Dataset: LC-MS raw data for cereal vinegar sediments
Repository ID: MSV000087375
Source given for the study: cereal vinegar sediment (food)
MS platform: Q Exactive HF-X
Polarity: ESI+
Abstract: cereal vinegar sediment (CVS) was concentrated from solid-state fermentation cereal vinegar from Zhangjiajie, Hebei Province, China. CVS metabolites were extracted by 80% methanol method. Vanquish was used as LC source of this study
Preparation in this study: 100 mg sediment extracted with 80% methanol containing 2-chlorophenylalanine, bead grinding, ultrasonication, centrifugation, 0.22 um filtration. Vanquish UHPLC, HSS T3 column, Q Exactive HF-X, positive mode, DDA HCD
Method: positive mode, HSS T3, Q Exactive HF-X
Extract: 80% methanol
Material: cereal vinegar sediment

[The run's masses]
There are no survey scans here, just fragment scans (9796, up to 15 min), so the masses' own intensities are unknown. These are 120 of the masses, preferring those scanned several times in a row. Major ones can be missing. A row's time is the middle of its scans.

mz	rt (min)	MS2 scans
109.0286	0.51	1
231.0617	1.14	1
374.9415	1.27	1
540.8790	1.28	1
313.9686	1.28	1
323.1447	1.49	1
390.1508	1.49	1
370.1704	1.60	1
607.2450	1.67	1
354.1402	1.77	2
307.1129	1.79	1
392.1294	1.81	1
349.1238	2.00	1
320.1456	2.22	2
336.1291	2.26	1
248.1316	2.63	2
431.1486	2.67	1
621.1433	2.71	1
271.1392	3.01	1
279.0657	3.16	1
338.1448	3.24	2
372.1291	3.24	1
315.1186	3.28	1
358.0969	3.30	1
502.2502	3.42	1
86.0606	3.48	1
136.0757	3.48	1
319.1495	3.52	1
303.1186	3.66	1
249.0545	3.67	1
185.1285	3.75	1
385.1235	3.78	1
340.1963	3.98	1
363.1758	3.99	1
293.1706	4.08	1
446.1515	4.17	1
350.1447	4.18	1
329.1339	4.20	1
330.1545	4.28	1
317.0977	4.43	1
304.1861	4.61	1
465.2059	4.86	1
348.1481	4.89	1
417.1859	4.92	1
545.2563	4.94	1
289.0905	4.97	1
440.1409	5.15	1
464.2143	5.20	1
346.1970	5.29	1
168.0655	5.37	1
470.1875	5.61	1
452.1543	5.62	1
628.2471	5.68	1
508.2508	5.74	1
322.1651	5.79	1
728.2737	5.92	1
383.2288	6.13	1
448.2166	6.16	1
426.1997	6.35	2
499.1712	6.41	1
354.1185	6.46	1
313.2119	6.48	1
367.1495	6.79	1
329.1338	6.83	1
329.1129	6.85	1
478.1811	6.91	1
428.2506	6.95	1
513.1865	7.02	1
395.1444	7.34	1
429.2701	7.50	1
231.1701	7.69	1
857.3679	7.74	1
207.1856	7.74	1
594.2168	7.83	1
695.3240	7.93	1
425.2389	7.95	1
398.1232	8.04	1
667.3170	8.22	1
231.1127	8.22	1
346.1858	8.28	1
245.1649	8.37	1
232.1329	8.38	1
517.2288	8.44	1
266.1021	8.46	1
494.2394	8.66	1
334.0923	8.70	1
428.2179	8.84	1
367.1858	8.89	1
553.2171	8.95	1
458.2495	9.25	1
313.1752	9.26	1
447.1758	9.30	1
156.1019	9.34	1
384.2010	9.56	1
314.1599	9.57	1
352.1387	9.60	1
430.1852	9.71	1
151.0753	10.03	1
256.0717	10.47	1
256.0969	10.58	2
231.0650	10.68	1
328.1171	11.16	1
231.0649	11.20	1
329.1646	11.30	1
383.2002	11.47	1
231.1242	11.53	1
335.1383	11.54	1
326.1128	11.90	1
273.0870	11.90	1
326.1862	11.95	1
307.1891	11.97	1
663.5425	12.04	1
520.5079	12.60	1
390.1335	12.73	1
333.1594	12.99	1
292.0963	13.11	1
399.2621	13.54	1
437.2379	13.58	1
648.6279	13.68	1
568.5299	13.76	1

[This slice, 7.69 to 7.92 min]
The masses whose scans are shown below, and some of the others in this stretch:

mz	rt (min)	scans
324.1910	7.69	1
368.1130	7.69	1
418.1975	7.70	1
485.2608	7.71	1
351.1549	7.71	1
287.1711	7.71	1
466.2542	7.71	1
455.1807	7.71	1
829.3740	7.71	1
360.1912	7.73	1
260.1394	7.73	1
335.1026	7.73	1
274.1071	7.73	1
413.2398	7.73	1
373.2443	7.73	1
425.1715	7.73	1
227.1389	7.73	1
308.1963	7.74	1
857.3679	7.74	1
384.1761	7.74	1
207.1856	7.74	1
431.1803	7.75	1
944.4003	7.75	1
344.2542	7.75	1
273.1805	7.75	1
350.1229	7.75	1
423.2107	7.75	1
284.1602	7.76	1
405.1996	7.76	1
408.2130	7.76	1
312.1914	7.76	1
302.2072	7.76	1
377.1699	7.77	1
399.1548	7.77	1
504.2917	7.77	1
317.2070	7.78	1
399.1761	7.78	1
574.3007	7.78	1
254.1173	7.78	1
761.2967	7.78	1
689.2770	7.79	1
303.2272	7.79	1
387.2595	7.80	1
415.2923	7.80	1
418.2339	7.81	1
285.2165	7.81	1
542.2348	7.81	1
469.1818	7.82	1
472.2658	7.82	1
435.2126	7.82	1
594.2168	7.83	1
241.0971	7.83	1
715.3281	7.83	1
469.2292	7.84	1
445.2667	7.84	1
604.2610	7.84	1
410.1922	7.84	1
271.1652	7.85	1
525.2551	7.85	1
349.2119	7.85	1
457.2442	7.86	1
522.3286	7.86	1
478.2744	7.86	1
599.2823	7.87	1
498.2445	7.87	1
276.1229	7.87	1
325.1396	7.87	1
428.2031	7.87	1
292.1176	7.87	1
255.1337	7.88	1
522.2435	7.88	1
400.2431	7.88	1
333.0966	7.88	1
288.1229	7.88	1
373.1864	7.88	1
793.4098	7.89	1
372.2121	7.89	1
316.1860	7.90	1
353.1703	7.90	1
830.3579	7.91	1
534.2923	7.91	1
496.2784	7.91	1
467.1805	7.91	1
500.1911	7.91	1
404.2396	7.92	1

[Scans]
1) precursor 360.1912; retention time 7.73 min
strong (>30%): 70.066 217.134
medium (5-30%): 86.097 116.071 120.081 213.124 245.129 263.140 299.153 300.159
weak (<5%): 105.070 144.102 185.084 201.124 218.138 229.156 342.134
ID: Ranked ion formulas (unconfirmed): C19H26N3O4+, score 0.67. If right, neutral C19H25N3O4, [M+H]+. Assuming C19H26N3O4+: fragment formulas: 263.140 C14H19N2O3+, 245.129 C14H17N2O2+, 217.134 C13H17N2O+, 213.124 C10H17N2O3+, 144.102 C7H14NO2+, 120.081 C8H10N+, 116.071 C5H10NO2+, 86.097 C5H12N+, 70.066 C4H8N+.

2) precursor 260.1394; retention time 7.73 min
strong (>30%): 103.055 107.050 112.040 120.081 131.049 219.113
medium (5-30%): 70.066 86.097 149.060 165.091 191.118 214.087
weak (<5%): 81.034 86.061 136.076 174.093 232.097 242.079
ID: Tentative composition C14H18N3O2+. Estimated probability 0.82.
Peak formulas, by exact mass:
219.113 C12H15N2O2+ (C2H3N lost)
214.087 C13H12NO2+ (CH6N2 lost)
191.118 C11H15N2O+ (C3H3NO lost)
165.091 C10H13O2+ (C4H5N3 lost)
149.060 C9H9O2+
136.076 C8H10NO+
131.049 C9H7O+
120.081 C8H10N+
112.040 C5H6NO2+
107.050 C7H7O+
103.055 C8H7+
86.097 C5H12N+
86.061 C4H8NO+
81.034 C5H5O+
70.066 C4H8N+

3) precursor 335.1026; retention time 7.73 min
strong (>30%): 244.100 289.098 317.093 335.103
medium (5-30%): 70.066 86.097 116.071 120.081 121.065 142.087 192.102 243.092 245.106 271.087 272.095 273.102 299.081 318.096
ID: Likely formula C19H14N2O4 ([M+H]+, ion C19H15N2O4+). Estimated probability 0.86.
Peak formulas, by exact mass:
335.103 C19H15N2O4+ precursor
317.093 C19H13N2O3+ (H2O lost)
289.098 C18H13N2O2+ (CH2O2 lost)
272.095 C18H12N2O+•
271.087 C18H11N2O+ (CH2O2 + H2O lost)
244.100 C17H12N2+•
243.092 C17H11N2+ (C2H4O4 lost)
121.065 C8H9O+

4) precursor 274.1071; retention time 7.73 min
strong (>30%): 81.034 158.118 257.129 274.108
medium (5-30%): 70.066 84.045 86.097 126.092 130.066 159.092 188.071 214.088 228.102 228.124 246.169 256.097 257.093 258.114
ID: Likely formula C15H15NO4 ([M+H]+, ion C15H16NO4+). Estimated probability 0.79.
Peak formulas, by exact mass:
274.108 C15H16NO4+ precursor
228.102 C14H14NO2+ (CH2O2 lost)
214.088 C13H12NO2+ (C2H4O2 lost)
188.071 C11H10NO2+ (C4H6O2 lost)
130.066 C9H8N+
126.092 C7H12NO+
84.045 C4H6NO+
81.034 C5H5O+
70.066 C4H8N+

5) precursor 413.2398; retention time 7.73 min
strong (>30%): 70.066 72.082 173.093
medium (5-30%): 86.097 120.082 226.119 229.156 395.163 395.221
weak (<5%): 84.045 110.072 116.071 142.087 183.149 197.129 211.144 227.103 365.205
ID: Small ions: 173.093 C7H13N2O3+, 120.082 C8H10N+, 86.097 C5H12N+, 72.082 C4H10N+, 70.066 C4H8N+. Ranked ion formulas (unconfirmed): C19H33N4O6+, score 0.10.

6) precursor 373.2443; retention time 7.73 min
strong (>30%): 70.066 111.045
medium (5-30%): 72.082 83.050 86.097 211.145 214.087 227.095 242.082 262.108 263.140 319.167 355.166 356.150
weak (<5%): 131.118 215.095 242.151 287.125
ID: Ion formula C17H33N4O5+; adduct and structure open. Another ion of the same compound would help confirm this. Estimated probability 0.95.
Peak formulas, by exact mass:
263.140 C14H19N2O3+
242.151 C11H20N3O3+
211.145 C11H19N2O2+
111.045 C6H7O2+
86.097 C5H12N+
83.050 C5H7O+
72.082 C4H10N+
70.066 C4H8N+

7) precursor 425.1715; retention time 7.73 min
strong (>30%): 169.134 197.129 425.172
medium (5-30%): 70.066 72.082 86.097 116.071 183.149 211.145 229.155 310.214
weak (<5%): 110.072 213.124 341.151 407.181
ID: Small ions: 169.134 C9H17N2O+, 116.071 C5H10NO2+, 86.097 C5H12N+, 72.082 C4H10N+, 70.066 C4H8N+. Ranked ion formulas (unconfirmed): C19H26N6NaO2S+, score 0.17.

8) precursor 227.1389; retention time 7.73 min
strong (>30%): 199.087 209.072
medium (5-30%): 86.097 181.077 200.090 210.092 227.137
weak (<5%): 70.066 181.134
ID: Tentative composition C11H19N2O3+. This spectrum alone may not be enough to confirm it.

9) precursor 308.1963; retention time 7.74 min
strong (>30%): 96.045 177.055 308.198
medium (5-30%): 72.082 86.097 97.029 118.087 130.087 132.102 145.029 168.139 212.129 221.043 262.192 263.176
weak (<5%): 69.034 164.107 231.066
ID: Tentative composition C16H26N3O3+. Estimated probability 0.82.
Peak formulas, by exact mass:
308.198 C16H26N3O3+ precursor
263.176 C15H23N2O2+ (CH3NO lost)
262.192 C15H24N3O+ (CH2O2 lost)
212.129 C11H18NO3+ (C5H8N2 lost)
177.055 C10H9O3+
168.139 C10H18NO+
164.107 C10H14NO+
145.029 C9H5O2+
132.102 C6H14NO2+
130.087 C6H12NO2+
118.087 C5H12NO2+
97.029 C5H5O2+
96.045 C5H6NO+
86.097 C5H12N+
72.082 C4H10N+
69.034 C4H5O+

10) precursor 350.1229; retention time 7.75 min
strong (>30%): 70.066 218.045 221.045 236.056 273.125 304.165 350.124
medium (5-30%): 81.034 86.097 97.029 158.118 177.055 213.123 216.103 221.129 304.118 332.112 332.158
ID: Ion formula C17H20NO7+; adduct and structure open. Estimated probability 1.00.
Peak formulas, by exact mass:
350.124 C17H20NO7+ precursor
304.118 C16H18NO5+ (CH2O2 lost)
236.056 C11H10NO5+
221.045 C11H9O5+
218.045 C11H8NO4+
216.103 C13H14NO2+
177.055 C10H9O3+
97.029 C5H5O2+
86.097 C5H12N+
81.034 C5H5O+
70.066 C4H8N+

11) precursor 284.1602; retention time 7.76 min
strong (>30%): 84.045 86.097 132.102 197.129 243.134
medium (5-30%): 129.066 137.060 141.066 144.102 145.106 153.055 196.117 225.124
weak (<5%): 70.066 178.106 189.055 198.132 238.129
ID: Tentative composition C13H22N3O4+. Another ion of the same compound would help confirm this. Estimated probability 0.90.
Peak formulas, by exact mass:
243.134 C11H19N2O4+ (C2H3N lost)
225.124 C11H17N2O3+ (C2H5NO lost)
197.129 C10H17N2O2+ (C3H5NO2 lost)
153.055 C8H9O3+
144.102 C7H14NO2+
141.066 C6H9N2O2+
137.060 C8H9O2+
132.102 C6H14NO2+
129.066 C5H9N2O2+
86.097 C5H12N+
84.045 C4H6NO+
70.066 C4H8N+

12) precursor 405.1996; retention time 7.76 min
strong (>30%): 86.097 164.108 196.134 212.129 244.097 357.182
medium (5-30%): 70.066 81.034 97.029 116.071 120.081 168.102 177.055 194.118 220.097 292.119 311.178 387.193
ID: Ion formula C21H29N2O6+; adduct and structure open. Estimated probability 0.98.
Peak formulas, by exact mass:
387.193 C21H27N2O5+ (H2O lost)
357.182 C20H25N2O4+ (CH4O2 lost)
311.178 C19H23N2O2+ (C2H6O4 lost)
292.119 C15H18NO5+
244.097 C14H14NO3+
220.097 C12H14NO3+
212.129 C11H18NO3+
196.134 C11H18NO2+
194.118 C11H16NO2+
177.055 C10H9O3+
168.102 C9H14NO2+
164.108 C10H14NO+
120.081 C8H10N+
116.071 C5H10NO2+
97.029 C5H5O2+
86.097 C5H12N+
81.034 C5H5O+
70.066 C4H8N+

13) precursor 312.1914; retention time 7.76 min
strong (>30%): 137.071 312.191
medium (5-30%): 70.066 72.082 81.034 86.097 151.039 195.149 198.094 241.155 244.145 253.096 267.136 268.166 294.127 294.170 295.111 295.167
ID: Mass differences fit NH3 to 295.167, C2H7N to 267.136. Small ions: 137.071 C7H9N2O+, 86.097 C5H12N+, 81.034 C5H5O+, 72.082 C4H10N+, 70.066 C4H8N+.

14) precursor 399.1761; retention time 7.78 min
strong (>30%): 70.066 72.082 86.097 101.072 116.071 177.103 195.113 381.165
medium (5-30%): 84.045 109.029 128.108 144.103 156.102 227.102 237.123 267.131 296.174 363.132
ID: Formula C18H26N2O8 ([M+H]+), rings plus double bonds: 7. No structure assigned.
Peak formulas, by exact mass:
363.132 C18H21NO7+•
296.174 C15H24N2O4+•
195.113 C10H15N2O2+
177.103 C10H13N2O+
156.102 C8H14NO2+
144.103 C7H14NO2+
128.108 C7H14NO+
116.071 C5H10NO2+
109.029 C6H5O2+
101.072 C4H9N2O+
86.097 C5H12N+
84.045 C4H6NO+
72.082 C4H10N+
70.066 C4H8N+

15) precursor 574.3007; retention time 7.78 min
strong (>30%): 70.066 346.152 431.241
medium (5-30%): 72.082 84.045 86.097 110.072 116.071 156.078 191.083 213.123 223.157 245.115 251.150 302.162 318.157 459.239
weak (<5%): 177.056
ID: Likely formula C27H39N7O7 ([M+H]+, ion C27H40N7O7+). Estimated probability 0.82.
Peak formulas, by exact mass:
431.241 C21H31N6O4+
346.152 C16H20N5O4+
251.150 C11H23O6+
223.157 C11H19N4O+
213.123 C8H15N5O2+•
191.083 C10H11N2O2+
177.056 C10H9O3+
156.078 C6H10N3O2+
116.071 C5H10NO2+
110.072 C5H8N3+
86.097 C5H12N+
84.045 C4H6NO+
72.082 C4H10N+
70.066 C4H8N+

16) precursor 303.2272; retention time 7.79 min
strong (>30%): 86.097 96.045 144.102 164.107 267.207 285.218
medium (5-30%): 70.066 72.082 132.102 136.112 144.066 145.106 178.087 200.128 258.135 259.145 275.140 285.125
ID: Tentative composition C15H31N2O4+. Estimated probability 0.55.
Peak formulas, by exact mass:
285.218 C15H29N2O3+ (H2O lost)
267.207 C15H27N2O2+ (2 H2O lost)
200.128 C10H18NO3+
164.107 C10H14NO+
144.102 C7H14NO2+
144.066 C6H10NO3+
136.112 C9H14N+
132.102 C6H14NO2+
96.045 C5H6NO+
86.097 C5H12N+
72.082 C4H10N+
70.066 C4H8N+

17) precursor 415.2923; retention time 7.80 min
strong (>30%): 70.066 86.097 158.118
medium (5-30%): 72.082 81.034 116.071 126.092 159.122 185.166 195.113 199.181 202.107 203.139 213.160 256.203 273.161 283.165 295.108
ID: Likely formula C20H38N4O5 ([M+H]+, ion C20H39N4O5+). This scan alone may not settle the call. Estimated probability 0.79.
Peak formulas, by exact mass:
256.203 C13H26N3O2+
213.160 C11H21N2O2+
203.139 C9H19N2O3+
202.107 C9H16NO4+
199.181 C11H23N2O+
195.113 C10H15N2O2+
185.166 C10H21N2O+
158.118 C8H16NO2+
126.092 C7H12NO+
116.071 C5H10NO2+
86.097 C5H12N+
81.034 C5H5O+
72.082 C4H10N+
70.066 C4H8N+

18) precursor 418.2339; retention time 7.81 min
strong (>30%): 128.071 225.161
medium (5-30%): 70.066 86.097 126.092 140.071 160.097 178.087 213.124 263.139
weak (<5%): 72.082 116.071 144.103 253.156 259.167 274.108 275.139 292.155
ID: Tentative composition C22H32N3O5+. Estimated probability 0.57.
Chance of each structure for C22H31N3O5 [M+H]+:
CC(=O)N1CCCC1C(=O)NC(Cc1ccccc1)C(=O)NC(CC(C)C)C(=O)O, p=13%
COc1ccc(NC(=O)NC2C=CC(CC(=O)NC3CCCCC3)OC2CO)cc1, p=6%
not listed, p=81%
Peak formulas, by exact mass:
275.139 C15H19N2O3+
263.139 C14H19N2O3+
225.161 C12H21N2O2+
213.124 C10H17N2O3+
178.087 C10H12NO2+
160.097 C7H14NO3+
140.071 C7H10NO2+
128.071 C6H10NO2+
126.092 C7H12NO+
116.071 C5H10NO2+
86.097 C5H12N+
72.082 C4H10N+
70.066 C4H8N+

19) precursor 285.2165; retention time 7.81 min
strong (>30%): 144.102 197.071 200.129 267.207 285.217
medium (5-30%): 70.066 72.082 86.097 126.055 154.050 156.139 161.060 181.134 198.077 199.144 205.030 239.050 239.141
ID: Mass differences fit H2O to 267.207. Small ions: 156.139 C9H18NO+, 144.102 C7H14NO2+, 126.055 C6H8NO2+, 86.097 C5H12N+, 72.082 C4H10N+, 70.066 C4H8N+.

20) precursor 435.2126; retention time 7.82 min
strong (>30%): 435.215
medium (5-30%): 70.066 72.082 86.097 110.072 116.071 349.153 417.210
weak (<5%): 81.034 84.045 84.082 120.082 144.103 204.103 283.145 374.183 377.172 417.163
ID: Small ions: 144.103 C7H14NO2+, 120.082 C8H10N+, 116.071 C5H10NO2+, 110.072 C5H8N3+, 86.097 C5H12N+, 84.082 C5H10N+, 84.045 C4H6NO+, 81.034 C5H5O+, 72.082 C4H10N+, 70.066 C4H8N+. Ranked ion formulas (unconfirmed): C22H31N2O7+, score 0.35.

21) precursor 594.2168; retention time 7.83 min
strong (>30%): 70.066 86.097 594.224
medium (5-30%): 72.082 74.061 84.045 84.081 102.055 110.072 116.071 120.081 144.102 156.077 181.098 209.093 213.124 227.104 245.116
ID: Small ions: 156.077 C6H10N3O2+, 144.102 C7H14NO2+, 120.081 C8H10N+, 116.071 C5H10NO2+, 110.072 C5H8N3+, 102.055 C4H8NO2+, 86.097 C5H12N+, 84.081 C5H10N+, 84.045 C4H6NO+, 74.061 C3H8NO+, 70.066 C4H8N+.

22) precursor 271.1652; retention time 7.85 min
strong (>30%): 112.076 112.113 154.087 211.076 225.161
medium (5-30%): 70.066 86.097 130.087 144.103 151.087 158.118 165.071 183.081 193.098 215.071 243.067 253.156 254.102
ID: Likely formula C13H22N2O4 ([M+H]+, ion C13H23N2O4+). Estimated probability 0.80. Class: Carboxylic acids and derivatives.
Peak formulas, by exact mass:
253.156 C13H21N2O3+ (H2O lost)
225.161 C12H21N2O2+ (CH2O2 lost)
193.098 C10H13N2O2+
158.118 C8H16NO2+
154.087 C8H12NO2+
151.087 C8H11N2O+
144.103 C7H14NO2+
130.087 C6H12NO2+
112.113 C7H14N+
112.076 C6H10NO+
86.097 C5H12N+
70.066 C4H8N+

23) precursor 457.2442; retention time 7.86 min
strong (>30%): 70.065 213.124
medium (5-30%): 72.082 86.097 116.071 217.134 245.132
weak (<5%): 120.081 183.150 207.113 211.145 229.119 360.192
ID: Ion formula C24H33N4O5+; adduct and structure open. Estimated probability 1.00. Class: Polypeptides.
Peak formulas, by exact mass:
217.134 C13H17N2O+
213.124 C10H17N2O3+
120.081 C8H10N+
116.071 C5H10NO2+
86.097 C5H12N+
72.082 C4H10N+
70.065 C4H8N+

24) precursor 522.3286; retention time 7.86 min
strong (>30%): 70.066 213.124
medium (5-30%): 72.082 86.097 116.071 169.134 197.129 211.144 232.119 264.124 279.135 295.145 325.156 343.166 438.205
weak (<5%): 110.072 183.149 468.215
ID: Likely formula C26H43N5O6 ([M+H]+, ion C26H44N5O6+). Estimated probability 0.99. Class: Polypeptides.
Peak formulas, by exact mass:
279.135 C14H19N2O4+
264.124 C14H18NO4+
232.119 C10H18NO5+
213.124 C10H17N2O3+
211.144 C11H19N2O2+
197.129 C10H17N2O2+
183.149 C10H19N2O+
169.134 C9H17N2O+
116.071 C5H10NO2+
110.072 C5H8N3+
86.097 C5H12N+
72.082 C4H10N+
70.066 C4H8N+

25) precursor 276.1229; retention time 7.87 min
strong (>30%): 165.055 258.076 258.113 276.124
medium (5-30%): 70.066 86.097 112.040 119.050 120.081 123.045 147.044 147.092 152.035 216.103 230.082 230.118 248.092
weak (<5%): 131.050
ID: Ion formula C15H18NO4+; adduct and structure open. Estimated probability 1.00.
Chance of each structure for C15H17NO4 [M+H]+:
2-(hex-5-ynoylamino)-3-(4-hydroxyphenyl)propanoic acid, C#CCCCC(=O)NC(Cc1ccc(O)cc1)C(=O)O, p=15%
not listed, p=85%
Peak formulas, by exact mass:
276.124 C15H18NO4+ precursor
230.118 C14H16NO2+ (CH2O2 lost)
230.082 C13H12NO3+ (C2H6O lost)
216.103 C13H14NO2+ (C2H4O2 lost)
165.055 C9H9O3+
152.035 C7H6NO3+
147.044 C9H7O2+
131.050 C9H7O+
123.045 C7H7O2+
120.081 C8H10N+
119.050 C8H7O+
112.040 C5H6NO2+
86.097 C5H12N+
70.066 C4H8N+

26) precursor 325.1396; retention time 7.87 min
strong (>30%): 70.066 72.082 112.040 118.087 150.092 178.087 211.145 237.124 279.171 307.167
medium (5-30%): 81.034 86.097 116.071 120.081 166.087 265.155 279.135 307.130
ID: Likely formula C15H20N2O6 ([M+H]+, ion C15H21N2O6+). Estimated probability 0.83.
Peak formulas, by exact mass:
307.130 C15H19N2O5+ (H2O lost)
279.135 C14H19N2O4+ (CH2O2 lost)
237.124 C12H17N2O3+ (C3H4O3 lost)
211.145 C11H19N2O2+
178.087 C10H12NO2+
166.087 C9H12NO2+
150.092 C9H12NO+
120.081 C8H10N+
118.087 C5H12NO2+
116.071 C5H10NO2+
112.040 C5H6NO2+
86.097 C5H12N+
81.034 C5H5O+
72.082 C4H10N+
70.066 C4H8N+

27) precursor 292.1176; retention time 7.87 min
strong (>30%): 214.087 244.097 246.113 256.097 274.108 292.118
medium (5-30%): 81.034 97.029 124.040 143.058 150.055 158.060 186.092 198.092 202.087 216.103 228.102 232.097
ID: Ion formula C15H18NO5+; adduct and structure open. Estimated probability 1.00.
Peak formulas, by exact mass:
292.118 C15H18NO5+ precursor
274.108 C15H16NO4+ (H2O lost)
256.097 C15H14NO3+ (2 H2O lost)
246.113 C14H16NO3+ (CH2O2 lost)
244.097 C14H14NO3+ (CH4O2 lost)
232.097 C13H14NO3+ (C2H4O2 lost)
228.102 C14H14NO2+ (CH2O2 + H2O lost)
216.103 C13H14NO2+ (C2H4O3 lost)
214.087 C13H12NO2+ (C2H6O3 lost)
202.087 C12H12NO2+ (C3H6O3 lost)
198.092 C13H12NO+ (C2H6O4 lost)
186.092 C12H12NO+
158.060 C10H8NO+
150.055 C8H8NO2+
124.040 C6H6NO2+
97.029 C5H5O2+
81.034 C5H5O+

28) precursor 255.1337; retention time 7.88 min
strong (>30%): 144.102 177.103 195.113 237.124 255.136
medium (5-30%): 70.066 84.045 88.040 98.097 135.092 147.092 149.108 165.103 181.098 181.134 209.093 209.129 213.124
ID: Likely formula C12H18N2O4 ([M+H]+, ion C12H19N2O4+). Estimated probability 0.92.
Peak formulas, by exact mass:
255.136 C12H19N2O4+ precursor
237.124 C12H17N2O3+ (H2O lost)
213.124 C10H17N2O3+ (C2H2O lost)
209.129 C11H17N2O2+ (CH2O2 lost)
209.093 C10H13N2O3+ (C2H6O lost)
195.113 C10H15N2O2+ (C2H4O2 lost)
181.134 C10H17N2O+ (C2H2O3 lost)
181.098 C9H13N2O2+ (C3H6O2 lost)
177.103 C10H13N2O+ (C2H6O3 lost)
165.103 C9H13N2O+ (C3H6O3 lost)
149.108 C9H13N2+
147.092 C9H11N2+
144.102 C7H14NO2+
135.092 C8H11N2+
98.097 C6H12N+
88.040 C3H6NO2+
84.045 C4H6NO+
70.066 C4H8N+

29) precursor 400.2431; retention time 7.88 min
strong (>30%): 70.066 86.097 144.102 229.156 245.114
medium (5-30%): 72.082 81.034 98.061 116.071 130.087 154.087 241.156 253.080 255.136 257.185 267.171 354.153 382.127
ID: Likely formula C19H33N3O6 ([M+H]+, ion C19H34N3O6+). Estimated probability 0.99.
Peak formulas, by exact mass:
267.171 C14H23N2O3+
255.136 C12H19N2O4+
245.114 C10H17N2O5+
241.156 C12H21N2O3+
229.156 C11H21N2O3+
154.087 C8H12NO2+
144.102 C7H14NO2+
130.087 C6H12NO2+
116.071 C5H10NO2+
98.061 C5H8NO+
86.097 C5H12N+
81.034 C5H5O+
72.082 C4H10N+
70.066 C4H8N+

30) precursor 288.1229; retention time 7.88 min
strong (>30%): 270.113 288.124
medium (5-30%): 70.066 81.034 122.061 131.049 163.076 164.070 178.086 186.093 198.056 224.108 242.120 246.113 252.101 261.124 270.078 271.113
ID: Ion formula C16H18NO4+; adduct and structure open. Estimated probability 1.00.
Peak formulas, by exact mass:
288.124 C16H18NO4+ precursor
270.113 C16H16NO3+ (H2O lost)
246.113 C14H16NO3+ (C2H2O lost)
242.120 C15H16NO2+ (CH2O2 lost)
224.108 C15H14NO+ (CH2O2 + H2O lost)
198.056 C12H8NO2+ (C4H10O2 lost)
186.093 C12H12NO+
178.086 C10H12NO2+
164.070 C9H10NO2+
163.076 C10H11O2+
131.049 C9H7O+
122.061 C7H8NO+
81.034 C5H5O+
70.066 C4H8N+

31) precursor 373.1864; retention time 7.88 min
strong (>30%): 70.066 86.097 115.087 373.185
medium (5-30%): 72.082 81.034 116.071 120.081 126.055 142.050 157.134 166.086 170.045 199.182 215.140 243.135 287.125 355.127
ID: Small ions: 157.134 C8H17N2O+, 142.050 C6H8NO3+, 126.055 C6H8NO2+, 120.081 C8H10N+, 116.071 C5H10NO2+, 115.087 C5H11N2O+, 86.097 C5H12N+, 81.034 C5H5O+, 72.082 C4H10N+, 70.066 C4H8N+. Ranked ion formulas (unconfirmed): C19H25N4O4+, score 0.37.

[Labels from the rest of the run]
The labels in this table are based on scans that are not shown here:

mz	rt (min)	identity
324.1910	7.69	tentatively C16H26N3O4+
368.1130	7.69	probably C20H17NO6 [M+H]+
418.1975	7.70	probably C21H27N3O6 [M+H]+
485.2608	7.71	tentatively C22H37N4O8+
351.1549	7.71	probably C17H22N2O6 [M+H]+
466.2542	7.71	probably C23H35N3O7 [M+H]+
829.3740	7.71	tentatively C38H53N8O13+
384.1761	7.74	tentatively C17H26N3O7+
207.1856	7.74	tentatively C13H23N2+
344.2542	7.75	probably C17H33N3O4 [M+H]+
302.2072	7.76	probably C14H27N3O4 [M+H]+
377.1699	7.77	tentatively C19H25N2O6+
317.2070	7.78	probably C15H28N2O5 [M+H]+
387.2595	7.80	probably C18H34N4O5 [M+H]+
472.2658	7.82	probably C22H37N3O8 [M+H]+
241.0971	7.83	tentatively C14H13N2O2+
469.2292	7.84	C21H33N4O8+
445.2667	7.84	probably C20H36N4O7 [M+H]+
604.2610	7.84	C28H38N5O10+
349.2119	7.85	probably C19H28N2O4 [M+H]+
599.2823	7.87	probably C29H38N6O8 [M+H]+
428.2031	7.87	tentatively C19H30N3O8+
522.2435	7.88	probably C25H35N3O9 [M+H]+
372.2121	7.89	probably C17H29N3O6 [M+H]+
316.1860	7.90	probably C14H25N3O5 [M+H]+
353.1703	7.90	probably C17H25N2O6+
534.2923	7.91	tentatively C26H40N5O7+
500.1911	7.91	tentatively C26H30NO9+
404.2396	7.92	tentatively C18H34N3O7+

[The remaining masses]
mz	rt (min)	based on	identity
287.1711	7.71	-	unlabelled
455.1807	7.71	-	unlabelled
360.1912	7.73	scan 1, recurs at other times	unlabelled (perhaps background, or a peak's tail)
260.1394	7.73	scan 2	tentatively C14H18N3O2+
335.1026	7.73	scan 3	probably C19H14N2O4 [M+H]+
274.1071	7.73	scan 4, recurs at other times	probably C15H15NO4 [M+H]+ (perhaps background, or a peak's tail)
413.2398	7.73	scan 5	unlabelled
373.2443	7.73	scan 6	probably C17H33N4O5+
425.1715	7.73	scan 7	unlabelled
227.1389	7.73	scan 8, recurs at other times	tentatively C11H19N2O3+ (perhaps background, or a peak's tail)
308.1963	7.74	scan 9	tentatively C16H26N3O3+
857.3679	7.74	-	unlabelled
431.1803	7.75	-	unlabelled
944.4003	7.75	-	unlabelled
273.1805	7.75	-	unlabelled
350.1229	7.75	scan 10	C17H20NO7+
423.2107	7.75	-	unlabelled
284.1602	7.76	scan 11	tentatively C13H22N3O4+
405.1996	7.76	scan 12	C21H29N2O6+
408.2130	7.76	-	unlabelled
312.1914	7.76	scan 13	unlabelled
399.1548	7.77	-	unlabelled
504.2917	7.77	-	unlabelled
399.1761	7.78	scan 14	probably C18H26N2O8 [M+H]+
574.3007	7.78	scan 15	probably C27H39N7O7 [M+H]+
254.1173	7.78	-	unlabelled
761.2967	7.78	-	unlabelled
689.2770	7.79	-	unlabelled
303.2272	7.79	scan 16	tentatively C15H31N2O4+
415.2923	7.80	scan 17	probably C20H38N4O5 [M+H]+
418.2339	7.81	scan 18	tentatively C22H32N3O5+
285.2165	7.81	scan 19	unlabelled
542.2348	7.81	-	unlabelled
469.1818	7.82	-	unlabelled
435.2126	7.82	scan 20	unlabelled
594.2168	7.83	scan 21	unlabelled
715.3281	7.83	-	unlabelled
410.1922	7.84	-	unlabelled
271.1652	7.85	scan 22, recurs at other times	probably C13H22N2O4 [M+H]+ (perhaps background, or a peak's tail)
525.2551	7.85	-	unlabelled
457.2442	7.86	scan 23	C24H33N4O5+
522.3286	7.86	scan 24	probably C26H43N5O6 [M+H]+
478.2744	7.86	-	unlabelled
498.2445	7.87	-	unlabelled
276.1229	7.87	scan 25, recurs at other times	C15H18NO4+ (perhaps background, or a peak's tail)
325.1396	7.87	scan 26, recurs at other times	probably C15H20N2O6 [M+H]+ (perhaps background, or a peak's tail)
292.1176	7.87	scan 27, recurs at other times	C15H18NO5+ (perhaps background, or a peak's tail)
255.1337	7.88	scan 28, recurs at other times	probably C12H18N2O4 [M+H]+ (perhaps background, or a peak's tail)
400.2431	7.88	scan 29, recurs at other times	probably C19H33N3O6 [M+H]+ (perhaps background, or a peak's tail)
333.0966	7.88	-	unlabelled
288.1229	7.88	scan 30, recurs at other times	C16H18NO4+ (perhaps background, or a peak's tail)
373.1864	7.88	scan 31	unlabelled
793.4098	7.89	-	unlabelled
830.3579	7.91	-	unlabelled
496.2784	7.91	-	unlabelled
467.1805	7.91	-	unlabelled